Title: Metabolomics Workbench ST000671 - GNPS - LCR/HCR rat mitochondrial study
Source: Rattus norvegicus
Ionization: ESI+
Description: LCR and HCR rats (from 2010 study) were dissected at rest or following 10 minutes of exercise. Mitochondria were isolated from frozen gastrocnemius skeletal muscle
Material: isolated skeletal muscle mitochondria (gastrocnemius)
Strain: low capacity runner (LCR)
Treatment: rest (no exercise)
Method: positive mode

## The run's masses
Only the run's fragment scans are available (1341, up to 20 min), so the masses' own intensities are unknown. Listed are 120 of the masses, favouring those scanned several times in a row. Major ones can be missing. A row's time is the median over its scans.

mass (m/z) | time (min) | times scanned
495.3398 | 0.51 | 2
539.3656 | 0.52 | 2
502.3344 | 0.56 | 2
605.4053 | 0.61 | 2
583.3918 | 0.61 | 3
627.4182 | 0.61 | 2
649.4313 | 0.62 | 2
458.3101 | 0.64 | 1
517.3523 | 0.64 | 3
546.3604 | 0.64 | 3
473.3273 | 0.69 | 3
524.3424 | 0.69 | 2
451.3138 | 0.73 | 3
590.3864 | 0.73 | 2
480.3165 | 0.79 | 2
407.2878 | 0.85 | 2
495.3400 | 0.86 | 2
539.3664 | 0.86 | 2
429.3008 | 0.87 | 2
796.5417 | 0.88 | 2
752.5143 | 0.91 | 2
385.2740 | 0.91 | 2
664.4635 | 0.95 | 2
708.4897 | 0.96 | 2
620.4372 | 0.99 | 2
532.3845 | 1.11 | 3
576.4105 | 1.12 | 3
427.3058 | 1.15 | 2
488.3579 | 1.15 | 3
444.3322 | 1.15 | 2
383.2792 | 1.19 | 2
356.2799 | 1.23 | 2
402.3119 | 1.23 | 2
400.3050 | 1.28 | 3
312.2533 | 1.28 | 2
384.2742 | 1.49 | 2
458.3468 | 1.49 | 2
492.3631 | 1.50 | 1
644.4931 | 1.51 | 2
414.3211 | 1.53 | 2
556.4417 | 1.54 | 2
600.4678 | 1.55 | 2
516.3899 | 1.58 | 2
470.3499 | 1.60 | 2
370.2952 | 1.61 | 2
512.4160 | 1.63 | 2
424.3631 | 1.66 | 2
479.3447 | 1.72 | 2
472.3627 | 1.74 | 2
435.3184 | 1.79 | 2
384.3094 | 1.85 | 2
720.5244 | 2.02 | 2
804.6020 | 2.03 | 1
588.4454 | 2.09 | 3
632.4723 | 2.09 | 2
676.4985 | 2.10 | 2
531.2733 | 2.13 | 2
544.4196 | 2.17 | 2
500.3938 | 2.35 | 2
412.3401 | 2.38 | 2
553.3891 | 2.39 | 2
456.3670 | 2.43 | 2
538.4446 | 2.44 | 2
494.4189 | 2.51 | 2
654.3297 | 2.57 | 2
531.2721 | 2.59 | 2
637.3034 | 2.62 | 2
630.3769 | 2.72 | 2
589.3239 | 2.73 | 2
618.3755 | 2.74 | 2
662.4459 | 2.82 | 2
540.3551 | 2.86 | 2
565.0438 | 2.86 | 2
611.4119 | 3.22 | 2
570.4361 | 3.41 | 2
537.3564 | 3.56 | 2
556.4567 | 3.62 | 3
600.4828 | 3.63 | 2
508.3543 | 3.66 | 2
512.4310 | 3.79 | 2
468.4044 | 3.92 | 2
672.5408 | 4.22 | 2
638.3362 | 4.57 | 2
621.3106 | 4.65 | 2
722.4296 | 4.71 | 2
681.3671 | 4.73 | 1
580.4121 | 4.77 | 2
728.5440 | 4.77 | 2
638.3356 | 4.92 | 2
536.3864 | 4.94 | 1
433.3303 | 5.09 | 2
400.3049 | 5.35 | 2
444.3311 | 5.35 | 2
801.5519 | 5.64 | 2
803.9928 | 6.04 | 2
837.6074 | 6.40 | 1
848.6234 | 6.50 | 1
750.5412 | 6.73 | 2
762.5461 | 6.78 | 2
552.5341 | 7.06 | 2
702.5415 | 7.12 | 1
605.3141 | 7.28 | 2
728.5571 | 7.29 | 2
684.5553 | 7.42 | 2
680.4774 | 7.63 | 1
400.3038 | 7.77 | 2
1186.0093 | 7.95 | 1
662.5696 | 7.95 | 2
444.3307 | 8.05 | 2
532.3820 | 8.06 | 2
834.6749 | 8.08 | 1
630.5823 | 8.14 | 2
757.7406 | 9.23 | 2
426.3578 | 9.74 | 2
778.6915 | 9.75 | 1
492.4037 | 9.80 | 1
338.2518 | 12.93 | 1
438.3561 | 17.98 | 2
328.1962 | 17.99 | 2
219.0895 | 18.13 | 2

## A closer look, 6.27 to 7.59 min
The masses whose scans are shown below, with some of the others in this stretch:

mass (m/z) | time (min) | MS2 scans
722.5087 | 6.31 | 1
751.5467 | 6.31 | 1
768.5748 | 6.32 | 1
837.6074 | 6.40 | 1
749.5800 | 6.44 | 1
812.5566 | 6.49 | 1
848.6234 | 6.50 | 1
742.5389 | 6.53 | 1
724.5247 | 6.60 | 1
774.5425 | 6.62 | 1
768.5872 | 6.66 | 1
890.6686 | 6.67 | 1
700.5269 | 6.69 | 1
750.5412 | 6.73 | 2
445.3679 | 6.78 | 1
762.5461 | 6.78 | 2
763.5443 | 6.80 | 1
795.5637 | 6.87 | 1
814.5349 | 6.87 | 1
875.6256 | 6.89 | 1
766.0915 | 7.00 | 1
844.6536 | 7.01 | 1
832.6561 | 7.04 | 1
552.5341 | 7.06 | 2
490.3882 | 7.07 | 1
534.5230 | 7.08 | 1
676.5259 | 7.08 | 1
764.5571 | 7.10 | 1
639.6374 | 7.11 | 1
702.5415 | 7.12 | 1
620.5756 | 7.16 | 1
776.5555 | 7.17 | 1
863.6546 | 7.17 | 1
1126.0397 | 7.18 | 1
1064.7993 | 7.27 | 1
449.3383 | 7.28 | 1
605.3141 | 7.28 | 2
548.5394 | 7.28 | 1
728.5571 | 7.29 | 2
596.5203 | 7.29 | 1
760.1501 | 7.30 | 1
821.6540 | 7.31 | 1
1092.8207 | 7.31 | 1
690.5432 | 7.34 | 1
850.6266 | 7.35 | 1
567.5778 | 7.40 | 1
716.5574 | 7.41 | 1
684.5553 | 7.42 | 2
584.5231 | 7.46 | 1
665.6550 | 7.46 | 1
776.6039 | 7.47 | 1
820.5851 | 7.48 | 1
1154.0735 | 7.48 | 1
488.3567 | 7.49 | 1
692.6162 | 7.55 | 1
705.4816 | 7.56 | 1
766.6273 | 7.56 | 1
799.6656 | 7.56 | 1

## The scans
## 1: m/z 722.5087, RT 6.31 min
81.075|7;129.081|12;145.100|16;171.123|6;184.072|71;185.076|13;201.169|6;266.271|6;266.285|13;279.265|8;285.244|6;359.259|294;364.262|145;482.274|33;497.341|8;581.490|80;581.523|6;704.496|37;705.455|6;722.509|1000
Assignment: Ion formula C41H73NO7P+; adduct and structure open. Likely class: Glycerophospholipids.
Peak assignments: 266.285 = C18H36N+ | 359.259 = C23H35O3+ | 722.509 = C41H73NO7P+ precursor

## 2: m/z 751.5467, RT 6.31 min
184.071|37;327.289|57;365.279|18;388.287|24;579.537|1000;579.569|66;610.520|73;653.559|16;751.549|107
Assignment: Ion formula probably C40H80O10P+.
Peak assignments: 327.289 = C20H39O3+ | 579.537 = C37H71O4+ loss of C3H9O6P | 579.569 = C38H75O3+ loss of C2H5O7P | 751.549 = C40H80O10P+ precursor

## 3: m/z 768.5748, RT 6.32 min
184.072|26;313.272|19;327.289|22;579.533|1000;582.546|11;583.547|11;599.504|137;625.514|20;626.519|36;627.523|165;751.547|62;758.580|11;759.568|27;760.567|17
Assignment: Fragments are those of a phosphatidylglycerol (or its isomer BMP). Mass fits PG 34:0, C40H79O10P, as [M+NH4]+.
Peak assignments: 579.533 = C37H71O4+ | 599.504 = C39H67O4+ | 627.523 = C37H71O7+ | 751.547 = C40H80O10P+ loss of NH3

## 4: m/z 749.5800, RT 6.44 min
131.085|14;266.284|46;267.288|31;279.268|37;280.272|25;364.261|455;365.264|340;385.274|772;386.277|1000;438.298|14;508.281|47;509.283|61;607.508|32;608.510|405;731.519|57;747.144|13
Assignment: Candidate ion formulas, none certain: C40H82N2O8P+, score 0.32.

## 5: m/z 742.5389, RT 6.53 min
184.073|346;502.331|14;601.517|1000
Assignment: Ion formula C41H77NO8P+; adduct and structure open. Likely class: Glycerophospholipids.
Peak assignments: 184.073 = C5H15NO4P+ | 601.517 = C39H69O4+ loss of C2H8NO4P

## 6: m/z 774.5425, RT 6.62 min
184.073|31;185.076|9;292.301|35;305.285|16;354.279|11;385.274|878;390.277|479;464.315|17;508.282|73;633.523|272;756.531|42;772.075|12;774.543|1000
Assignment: C45H77NO7P+; most likely C45H76NO7P as [M+H]+. No structure assigned. Likely class: Glycerophospholipids.
Peak assignments: 508.282 = C27H43NO6P+ | 633.523 = C43H69O3+ loss of C2H8NO4P | 756.531 = C45H75NO6P+ loss of H2O | 774.543 = C45H77NO7P+ precursor

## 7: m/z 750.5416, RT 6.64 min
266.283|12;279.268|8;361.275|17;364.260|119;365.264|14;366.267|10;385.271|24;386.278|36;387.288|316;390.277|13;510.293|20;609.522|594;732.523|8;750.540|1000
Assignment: Ion formula C43H77NO7P+; adduct and structure open.

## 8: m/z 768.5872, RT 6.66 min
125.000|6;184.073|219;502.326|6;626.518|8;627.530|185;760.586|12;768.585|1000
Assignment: ether phosphatidylcholine; PC O-36:4; C44H82NO7P; [M+H]+.
Peak assignments: 184.073 = C5H15NO4P+ | 768.585 = C44H83NO7P+ precursor

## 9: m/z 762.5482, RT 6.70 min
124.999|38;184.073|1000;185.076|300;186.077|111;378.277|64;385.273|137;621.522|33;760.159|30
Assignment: Ion formula probably C44H77NO7P+. Likely class: Glycerophospholipids.
Peak assignments: 184.073 = C5H15NO4P+

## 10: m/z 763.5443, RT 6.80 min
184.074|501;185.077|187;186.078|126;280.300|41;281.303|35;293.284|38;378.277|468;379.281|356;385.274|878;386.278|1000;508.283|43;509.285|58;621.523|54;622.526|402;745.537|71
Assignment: Ion formula probably C44H77NO7P+. The selected precursor is its M+1 isotope peak.

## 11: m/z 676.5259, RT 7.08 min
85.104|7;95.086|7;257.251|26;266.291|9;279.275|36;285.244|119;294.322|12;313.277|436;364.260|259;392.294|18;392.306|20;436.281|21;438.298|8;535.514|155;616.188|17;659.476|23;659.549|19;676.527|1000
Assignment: A weak lead: PE O-32:1, C37H74NO7P, [M+H]+.
Peak assignments: 285.244 = C17H33O3+ | 313.277 = C22H35N+• | 364.260 = C18H39NO4P+ | 392.294 = C20H43NO4P+ | 436.281 = C21H43NO6P+ | 676.527 = C37H75NO7P+ precursor

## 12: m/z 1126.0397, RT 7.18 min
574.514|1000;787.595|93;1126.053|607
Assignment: Ion formula C70H138N2NaO6+; adduct and structure open. This ion alone may not settle the call.

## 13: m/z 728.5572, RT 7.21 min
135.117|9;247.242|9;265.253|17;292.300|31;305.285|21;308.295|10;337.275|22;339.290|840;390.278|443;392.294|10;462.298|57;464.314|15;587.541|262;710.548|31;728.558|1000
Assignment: A weak lead: PE O-36:3, C41H78NO7P, [M+H]+.
Peak assignments: 339.290 = C21H39O3+ | 462.298 = C23H45NO6P+ | 587.541 = C39H71O3+ loss of C2H8NO4P | 728.558 = C41H79NO7P+ precursor

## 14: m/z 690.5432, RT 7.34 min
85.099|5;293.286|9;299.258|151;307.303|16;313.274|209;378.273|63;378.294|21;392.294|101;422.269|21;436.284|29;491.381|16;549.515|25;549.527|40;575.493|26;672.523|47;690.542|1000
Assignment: C38H77NO7P+; most likely C38H76NO7P as [M+H]+. No structure assigned. Likely class: Glycerophospholipids.
Peak assignments: 293.286 = C20H37O+ | 299.258 = C18H35O3+ | 313.274 = C19H37O3+ | 392.294 = C20H43NO4P+ | 422.269 = C20H41NO6P+ | 436.284 = C21H43NO6P+ | 549.527 = C36H69O3+ loss of C2H8NO4P | 690.542 = C38H77NO7P+ precursor

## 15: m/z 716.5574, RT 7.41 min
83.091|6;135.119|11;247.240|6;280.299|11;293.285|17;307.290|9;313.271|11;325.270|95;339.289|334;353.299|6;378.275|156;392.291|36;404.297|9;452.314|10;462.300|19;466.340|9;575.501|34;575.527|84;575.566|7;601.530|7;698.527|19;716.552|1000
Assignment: Tentative: PE O-35:2 (C40H78NO7P, [M+H]+). Belongs to ether phosphatidylethanolamine.
Peak assignments: 280.299 = C19H38N+ | 339.289 = C21H39O3+ | 378.275 = C19H41NO4P+ | 392.291 = C20H43NO4P+ | 452.314 = C22H47NO6P+ | 716.552 = C40H79NO7P+ precursor

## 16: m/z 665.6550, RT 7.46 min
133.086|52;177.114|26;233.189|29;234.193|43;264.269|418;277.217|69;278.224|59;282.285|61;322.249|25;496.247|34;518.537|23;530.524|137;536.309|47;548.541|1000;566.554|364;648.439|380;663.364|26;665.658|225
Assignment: Likely the lipid Cer 42:2;O2 (C42H81NO3, [M+NH4]+).
Peak assignments: 264.269 = C18H34N+ | 277.217 = C18H29O2+ | 548.541 = C36H70NO2+ loss of C6H15NO | 665.658 = C42H85N2O3+ precursor

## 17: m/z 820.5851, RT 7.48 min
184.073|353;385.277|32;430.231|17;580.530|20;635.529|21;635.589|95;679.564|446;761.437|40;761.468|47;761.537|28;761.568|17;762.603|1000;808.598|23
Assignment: Ion formula probably C47H83NO8P+.

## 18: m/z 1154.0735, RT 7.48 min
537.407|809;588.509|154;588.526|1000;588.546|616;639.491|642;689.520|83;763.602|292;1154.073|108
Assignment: Ion formula probably C72H142N2NaO6+. This ion alone may not settle the call.

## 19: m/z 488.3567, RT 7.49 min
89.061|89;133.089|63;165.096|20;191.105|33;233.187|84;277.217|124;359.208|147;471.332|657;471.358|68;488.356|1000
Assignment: Tentatively CC(C)(C)CC(C)(C)c1ccc(OCCOCCOCCOCCOCCOCCO)cc1 or a related isomer (C26H46O7, [M+NH4]+). Likely class: Benzene and substituted derivatives.
Possible structures for C26H46O7 [M+NH4]+ (probability): CC(C)(C)CC(C)(C)c1ccc(OCCOCCOCCOCCOCCOCCO)cc1 (0.45) | something else (0.55)
Peak assignments: 359.208 = C18H31O7+ loss of C8H19N | 471.332 = C26H47O7+ loss of NH3 | 488.356 = C26H50NO7+ precursor

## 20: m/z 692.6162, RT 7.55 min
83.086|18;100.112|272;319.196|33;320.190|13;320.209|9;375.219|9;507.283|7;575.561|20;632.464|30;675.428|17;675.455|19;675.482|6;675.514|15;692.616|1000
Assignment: C43H82NO5+; most likely C43H81NO5 as [M+H]+. No structure assigned. This scan alone may not settle the call.
Peak assignments: 83.086 = C6H11+ | 100.112 = C6H14N+ | 692.616 = C43H82NO5+ precursor

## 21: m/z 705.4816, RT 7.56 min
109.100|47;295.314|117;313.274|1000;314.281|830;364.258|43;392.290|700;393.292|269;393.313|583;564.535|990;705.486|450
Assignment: Ion formula probably C43H70KO5+.
Peak assignments: 313.274 = C19H37O3+ | 392.290 = C24H40O4+• | 705.486 = C43H70KO5+ precursor

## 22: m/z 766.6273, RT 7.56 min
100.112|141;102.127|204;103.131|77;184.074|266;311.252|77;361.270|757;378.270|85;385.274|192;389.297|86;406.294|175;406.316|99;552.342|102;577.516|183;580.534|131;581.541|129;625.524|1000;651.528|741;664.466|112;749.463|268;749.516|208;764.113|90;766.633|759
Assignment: Fragments with one fitting formula: 102.127 C6H16N+, 100.112 C6H14N+.

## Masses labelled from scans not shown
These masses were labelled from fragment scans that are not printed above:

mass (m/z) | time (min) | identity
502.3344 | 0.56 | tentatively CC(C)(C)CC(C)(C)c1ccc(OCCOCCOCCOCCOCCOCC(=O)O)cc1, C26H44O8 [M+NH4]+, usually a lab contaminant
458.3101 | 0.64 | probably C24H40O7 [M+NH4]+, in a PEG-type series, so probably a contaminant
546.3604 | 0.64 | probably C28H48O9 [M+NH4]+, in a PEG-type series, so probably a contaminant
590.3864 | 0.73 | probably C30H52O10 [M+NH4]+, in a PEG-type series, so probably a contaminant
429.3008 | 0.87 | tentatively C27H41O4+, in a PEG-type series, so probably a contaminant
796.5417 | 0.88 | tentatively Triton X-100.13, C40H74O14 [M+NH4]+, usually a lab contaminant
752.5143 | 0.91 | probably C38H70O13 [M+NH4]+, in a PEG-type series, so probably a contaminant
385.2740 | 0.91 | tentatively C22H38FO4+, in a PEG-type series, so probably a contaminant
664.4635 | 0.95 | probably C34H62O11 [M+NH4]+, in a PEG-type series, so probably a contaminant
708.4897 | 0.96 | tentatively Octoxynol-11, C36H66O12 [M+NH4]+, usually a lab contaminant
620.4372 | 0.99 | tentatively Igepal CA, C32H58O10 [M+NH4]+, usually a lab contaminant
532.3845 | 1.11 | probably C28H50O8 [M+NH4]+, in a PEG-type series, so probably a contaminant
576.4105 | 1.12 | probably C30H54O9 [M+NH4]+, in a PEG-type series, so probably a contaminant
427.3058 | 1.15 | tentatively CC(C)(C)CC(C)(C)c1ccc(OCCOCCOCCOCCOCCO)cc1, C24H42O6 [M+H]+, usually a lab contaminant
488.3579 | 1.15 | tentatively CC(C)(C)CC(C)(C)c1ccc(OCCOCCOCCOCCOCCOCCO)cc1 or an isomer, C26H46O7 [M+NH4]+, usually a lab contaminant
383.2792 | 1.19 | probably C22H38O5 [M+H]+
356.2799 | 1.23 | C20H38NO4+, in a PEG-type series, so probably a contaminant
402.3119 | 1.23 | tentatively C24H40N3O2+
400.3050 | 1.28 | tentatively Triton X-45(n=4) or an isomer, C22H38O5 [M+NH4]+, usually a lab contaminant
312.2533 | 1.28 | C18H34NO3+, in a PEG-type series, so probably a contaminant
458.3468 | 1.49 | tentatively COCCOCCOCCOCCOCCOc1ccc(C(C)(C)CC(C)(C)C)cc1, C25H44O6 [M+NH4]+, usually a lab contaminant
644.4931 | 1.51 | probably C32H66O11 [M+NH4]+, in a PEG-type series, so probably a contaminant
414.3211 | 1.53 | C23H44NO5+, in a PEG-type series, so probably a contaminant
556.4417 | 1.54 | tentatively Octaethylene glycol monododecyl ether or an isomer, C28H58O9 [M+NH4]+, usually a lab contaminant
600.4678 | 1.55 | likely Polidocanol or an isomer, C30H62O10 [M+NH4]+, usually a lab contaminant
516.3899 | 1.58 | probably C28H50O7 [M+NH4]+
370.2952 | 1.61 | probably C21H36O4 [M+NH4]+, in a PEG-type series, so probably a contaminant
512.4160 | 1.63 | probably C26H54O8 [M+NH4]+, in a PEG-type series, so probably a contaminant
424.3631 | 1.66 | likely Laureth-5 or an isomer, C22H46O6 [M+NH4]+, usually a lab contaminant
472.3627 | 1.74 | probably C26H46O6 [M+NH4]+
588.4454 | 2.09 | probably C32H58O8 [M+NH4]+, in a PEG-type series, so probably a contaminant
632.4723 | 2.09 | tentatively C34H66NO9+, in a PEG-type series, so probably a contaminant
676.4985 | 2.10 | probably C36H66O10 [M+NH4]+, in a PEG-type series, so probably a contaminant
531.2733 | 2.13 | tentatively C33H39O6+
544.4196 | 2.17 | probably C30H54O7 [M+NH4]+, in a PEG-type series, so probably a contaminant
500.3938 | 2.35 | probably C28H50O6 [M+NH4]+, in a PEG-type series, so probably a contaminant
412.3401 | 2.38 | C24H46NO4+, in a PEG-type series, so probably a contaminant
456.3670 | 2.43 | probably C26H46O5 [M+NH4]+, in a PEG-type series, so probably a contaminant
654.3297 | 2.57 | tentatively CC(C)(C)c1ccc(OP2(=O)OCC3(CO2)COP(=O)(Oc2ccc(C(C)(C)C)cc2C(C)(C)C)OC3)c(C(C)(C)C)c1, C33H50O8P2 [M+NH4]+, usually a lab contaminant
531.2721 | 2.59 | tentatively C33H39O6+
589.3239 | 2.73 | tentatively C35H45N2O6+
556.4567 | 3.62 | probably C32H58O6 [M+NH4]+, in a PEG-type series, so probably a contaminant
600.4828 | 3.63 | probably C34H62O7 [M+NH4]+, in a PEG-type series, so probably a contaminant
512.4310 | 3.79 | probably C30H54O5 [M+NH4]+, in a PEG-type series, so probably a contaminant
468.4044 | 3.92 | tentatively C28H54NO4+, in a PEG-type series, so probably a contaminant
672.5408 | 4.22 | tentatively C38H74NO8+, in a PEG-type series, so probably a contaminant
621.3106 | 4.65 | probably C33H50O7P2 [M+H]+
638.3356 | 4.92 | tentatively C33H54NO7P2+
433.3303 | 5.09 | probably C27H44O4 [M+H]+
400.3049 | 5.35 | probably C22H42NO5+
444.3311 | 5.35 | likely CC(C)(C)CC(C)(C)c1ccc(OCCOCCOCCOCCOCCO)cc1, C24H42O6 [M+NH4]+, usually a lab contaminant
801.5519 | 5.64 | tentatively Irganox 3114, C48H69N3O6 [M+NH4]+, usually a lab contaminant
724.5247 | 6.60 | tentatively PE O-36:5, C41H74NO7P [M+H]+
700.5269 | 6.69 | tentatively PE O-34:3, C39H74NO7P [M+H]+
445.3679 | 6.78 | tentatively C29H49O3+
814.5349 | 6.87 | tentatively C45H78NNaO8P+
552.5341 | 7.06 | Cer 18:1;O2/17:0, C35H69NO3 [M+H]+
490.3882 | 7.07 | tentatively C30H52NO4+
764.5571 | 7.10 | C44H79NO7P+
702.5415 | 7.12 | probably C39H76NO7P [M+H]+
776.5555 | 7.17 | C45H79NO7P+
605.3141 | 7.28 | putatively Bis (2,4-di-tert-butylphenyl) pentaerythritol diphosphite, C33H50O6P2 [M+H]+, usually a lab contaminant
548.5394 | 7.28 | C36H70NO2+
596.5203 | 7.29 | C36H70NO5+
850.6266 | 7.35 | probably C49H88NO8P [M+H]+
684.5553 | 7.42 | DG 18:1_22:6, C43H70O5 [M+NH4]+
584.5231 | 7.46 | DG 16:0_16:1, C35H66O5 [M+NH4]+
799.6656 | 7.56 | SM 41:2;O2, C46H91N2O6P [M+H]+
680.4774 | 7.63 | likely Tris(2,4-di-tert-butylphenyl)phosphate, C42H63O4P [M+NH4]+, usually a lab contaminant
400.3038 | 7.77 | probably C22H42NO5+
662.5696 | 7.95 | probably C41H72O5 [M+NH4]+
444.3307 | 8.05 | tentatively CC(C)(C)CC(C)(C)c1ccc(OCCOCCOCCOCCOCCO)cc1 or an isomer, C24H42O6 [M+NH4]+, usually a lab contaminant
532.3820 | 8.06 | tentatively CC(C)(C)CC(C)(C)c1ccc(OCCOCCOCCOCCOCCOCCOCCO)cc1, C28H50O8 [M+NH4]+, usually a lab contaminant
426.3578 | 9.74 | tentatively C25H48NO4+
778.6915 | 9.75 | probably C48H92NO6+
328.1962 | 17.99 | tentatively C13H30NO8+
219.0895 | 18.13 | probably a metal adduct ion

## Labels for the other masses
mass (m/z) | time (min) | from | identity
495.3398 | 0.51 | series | likely an ethoxylated polymer, in a series with steps of C2H4O
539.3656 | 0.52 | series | likely an ethoxylated polymer, in a series with steps of C2H4O
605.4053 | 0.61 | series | likely an ethoxylated polymer, in a series with steps of C2H4O
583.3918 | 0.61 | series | likely an ethoxylated polymer, in a series with steps of C2H4O
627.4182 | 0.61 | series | likely an ethoxylated polymer, in a series with steps of C2H4O
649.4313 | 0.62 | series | likely an ethoxylated polymer, in a series with steps of C2H4O
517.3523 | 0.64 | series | likely an ethoxylated polymer, in a series with steps of C2H4O
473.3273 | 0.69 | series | likely an ethoxylated polymer, in a series with steps of C2H4O
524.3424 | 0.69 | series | likely an ethoxylated polymer, in a series with steps of C2H4O
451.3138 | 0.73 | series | likely an ethoxylated polymer, in a series with steps of C2H4O
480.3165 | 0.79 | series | likely an ethoxylated polymer, in a series with steps of C2H4O
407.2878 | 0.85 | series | likely an ethoxylated polymer, in a series with steps of C2H4O
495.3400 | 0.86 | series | likely an ethoxylated polymer, in a series with steps of C2H4O
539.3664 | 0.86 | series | likely an ethoxylated polymer, in a series with steps of C2H4O
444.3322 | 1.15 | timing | probably [M+NH4]+ of the molecule that gives 427.3058 (tentatively CC(C)(C)CC(C)(C)c1ccc(OCCOCCOCCOCCOCCO)cc1), usually a lab contaminant
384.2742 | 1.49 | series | likely an ethoxylated polymer, in a series with steps of C2H4O
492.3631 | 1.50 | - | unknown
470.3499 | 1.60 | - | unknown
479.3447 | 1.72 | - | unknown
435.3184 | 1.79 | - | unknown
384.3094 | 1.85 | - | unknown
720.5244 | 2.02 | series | likely an ethoxylated polymer, in a series with steps of C2H4O
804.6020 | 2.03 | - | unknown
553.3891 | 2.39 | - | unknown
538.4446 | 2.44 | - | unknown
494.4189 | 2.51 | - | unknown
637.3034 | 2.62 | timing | probably [M+H]+ of the molecule that gives 654.3297 (C33H50O8P2), usually a lab contaminant
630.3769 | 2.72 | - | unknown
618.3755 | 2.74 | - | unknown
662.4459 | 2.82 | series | likely an ethoxylated polymer, in a series with steps of C2H4O
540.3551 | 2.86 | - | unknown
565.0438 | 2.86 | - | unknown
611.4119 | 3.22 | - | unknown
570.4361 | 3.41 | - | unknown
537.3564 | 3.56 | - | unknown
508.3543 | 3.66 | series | likely an ethoxylated polymer, in a series with steps of C2H4O
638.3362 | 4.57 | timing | probably [M+NH4]+ of the molecule that gives 621.3106 (C33H50O7P2)
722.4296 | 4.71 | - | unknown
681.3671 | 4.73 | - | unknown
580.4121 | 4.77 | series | likely an ethoxylated polymer, in a series with steps of C2H4O
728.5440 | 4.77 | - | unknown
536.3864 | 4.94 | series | likely an ethoxylated polymer, in a series with steps of C2H4O
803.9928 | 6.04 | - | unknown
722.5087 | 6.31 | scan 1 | C41H73NO7P+
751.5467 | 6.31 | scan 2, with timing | probably [M+H]+ of the molecule that gives 768.5748 (PG 34:0 or its isomer BMP)
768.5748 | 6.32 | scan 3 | PG 34:0 or its isomer BMP, C40H79O10P [M+NH4]+
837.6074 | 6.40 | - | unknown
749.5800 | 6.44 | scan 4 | unknown
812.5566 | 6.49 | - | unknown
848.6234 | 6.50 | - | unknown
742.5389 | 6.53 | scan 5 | C41H77NO8P+
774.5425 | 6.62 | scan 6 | probably C45H76NO7P [M+H]+
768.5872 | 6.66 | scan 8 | PC O-36:4, C44H82NO7P [M+H]+
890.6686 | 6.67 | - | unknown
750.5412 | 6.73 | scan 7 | probably C43H77NO7P+
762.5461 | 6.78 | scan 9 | tentatively C44H77NO7P+
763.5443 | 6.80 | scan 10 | perhaps an isotope peak of C44H77NO7P+
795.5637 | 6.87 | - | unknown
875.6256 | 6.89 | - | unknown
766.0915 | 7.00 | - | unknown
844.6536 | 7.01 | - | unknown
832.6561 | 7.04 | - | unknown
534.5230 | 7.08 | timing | probably [M+H-H2O]+ of the molecule that gives 552.5341 (Cer 18:1;O2/17:0)
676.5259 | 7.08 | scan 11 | tentatively PE O-32:1, C37H74NO7P [M+H]+
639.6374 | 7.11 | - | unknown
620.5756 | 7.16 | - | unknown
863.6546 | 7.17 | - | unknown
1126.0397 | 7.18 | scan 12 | probably C70H138N2NaO6+
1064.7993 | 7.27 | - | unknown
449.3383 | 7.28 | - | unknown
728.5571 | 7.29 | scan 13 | tentatively PE O-36:3, C41H78NO7P [M+H]+
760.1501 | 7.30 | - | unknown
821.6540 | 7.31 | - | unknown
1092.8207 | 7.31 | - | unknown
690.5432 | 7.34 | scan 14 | probably C38H76NO7P [M+H]+
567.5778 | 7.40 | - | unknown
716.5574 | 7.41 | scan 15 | tentatively PE O-35:2 or an isomer, C40H78NO7P [M+H]+
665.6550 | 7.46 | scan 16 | likely Cer 42:2;O2, C42H81NO3 [M+NH4]+
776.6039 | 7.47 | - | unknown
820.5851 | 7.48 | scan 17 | tentatively C47H83NO8P+
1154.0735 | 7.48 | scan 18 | tentatively C72H142N2NaO6+
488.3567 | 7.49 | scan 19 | tentatively CC(C)(C)CC(C)(C)c1ccc(OCCOCCOCCOCCOCCOCCO)cc1 or an isomer, C26H46O7 [M+NH4]+, usually a lab contaminant
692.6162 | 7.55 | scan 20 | probably C43H81NO5 [M+H]+
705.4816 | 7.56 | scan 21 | tentatively C43H70KO5+
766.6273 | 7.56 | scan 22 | unknown
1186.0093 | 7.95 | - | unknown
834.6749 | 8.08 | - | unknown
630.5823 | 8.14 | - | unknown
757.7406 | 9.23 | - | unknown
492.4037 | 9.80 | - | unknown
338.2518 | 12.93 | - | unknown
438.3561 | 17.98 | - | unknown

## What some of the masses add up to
- At 1.15 min, 2 masses probably come from one molecule, tentatively CC(C)(C)CC(C)(C)c1ccc(OCCOCCOCCOCCOCCO)cc1 (C24H42O6), usually a lab contaminant: 427.3058 [M+H]+ and 444.3322 [M+NH4]+.
- At 2.57 min, 2 masses probably come from one molecule, tentatively CC(C)(C)c1ccc(OP2(=O)OCC3(CO2)COP(=O)(Oc2ccc(C(C)(C)C)cc2C(C)(C)C)OC3)c(C(C)(C)C)c1 (C33H50O8P2), usually a lab contaminant: 654.3297 [M+NH4]+ and 637.3034 [M+H]+.
- At 4.65 min, 2 masses probably come from one molecule, C33H50O7P2: 621.3106 [M+H]+ and 638.3362 [M+NH4]+.
- At 6.32 min, 2 masses probably come from one molecule, PG 34:0 or its isomer BMP (C40H79O10P): 768.5748 [M+NH4]+ and 751.5467 [M+H]+.
- At 7.06 min, 2 masses probably come from one molecule, Cer 18:1;O2/17:0 (C35H69NO3): 552.5341 [M+H]+ and 534.5230 [M+H-H2O]+.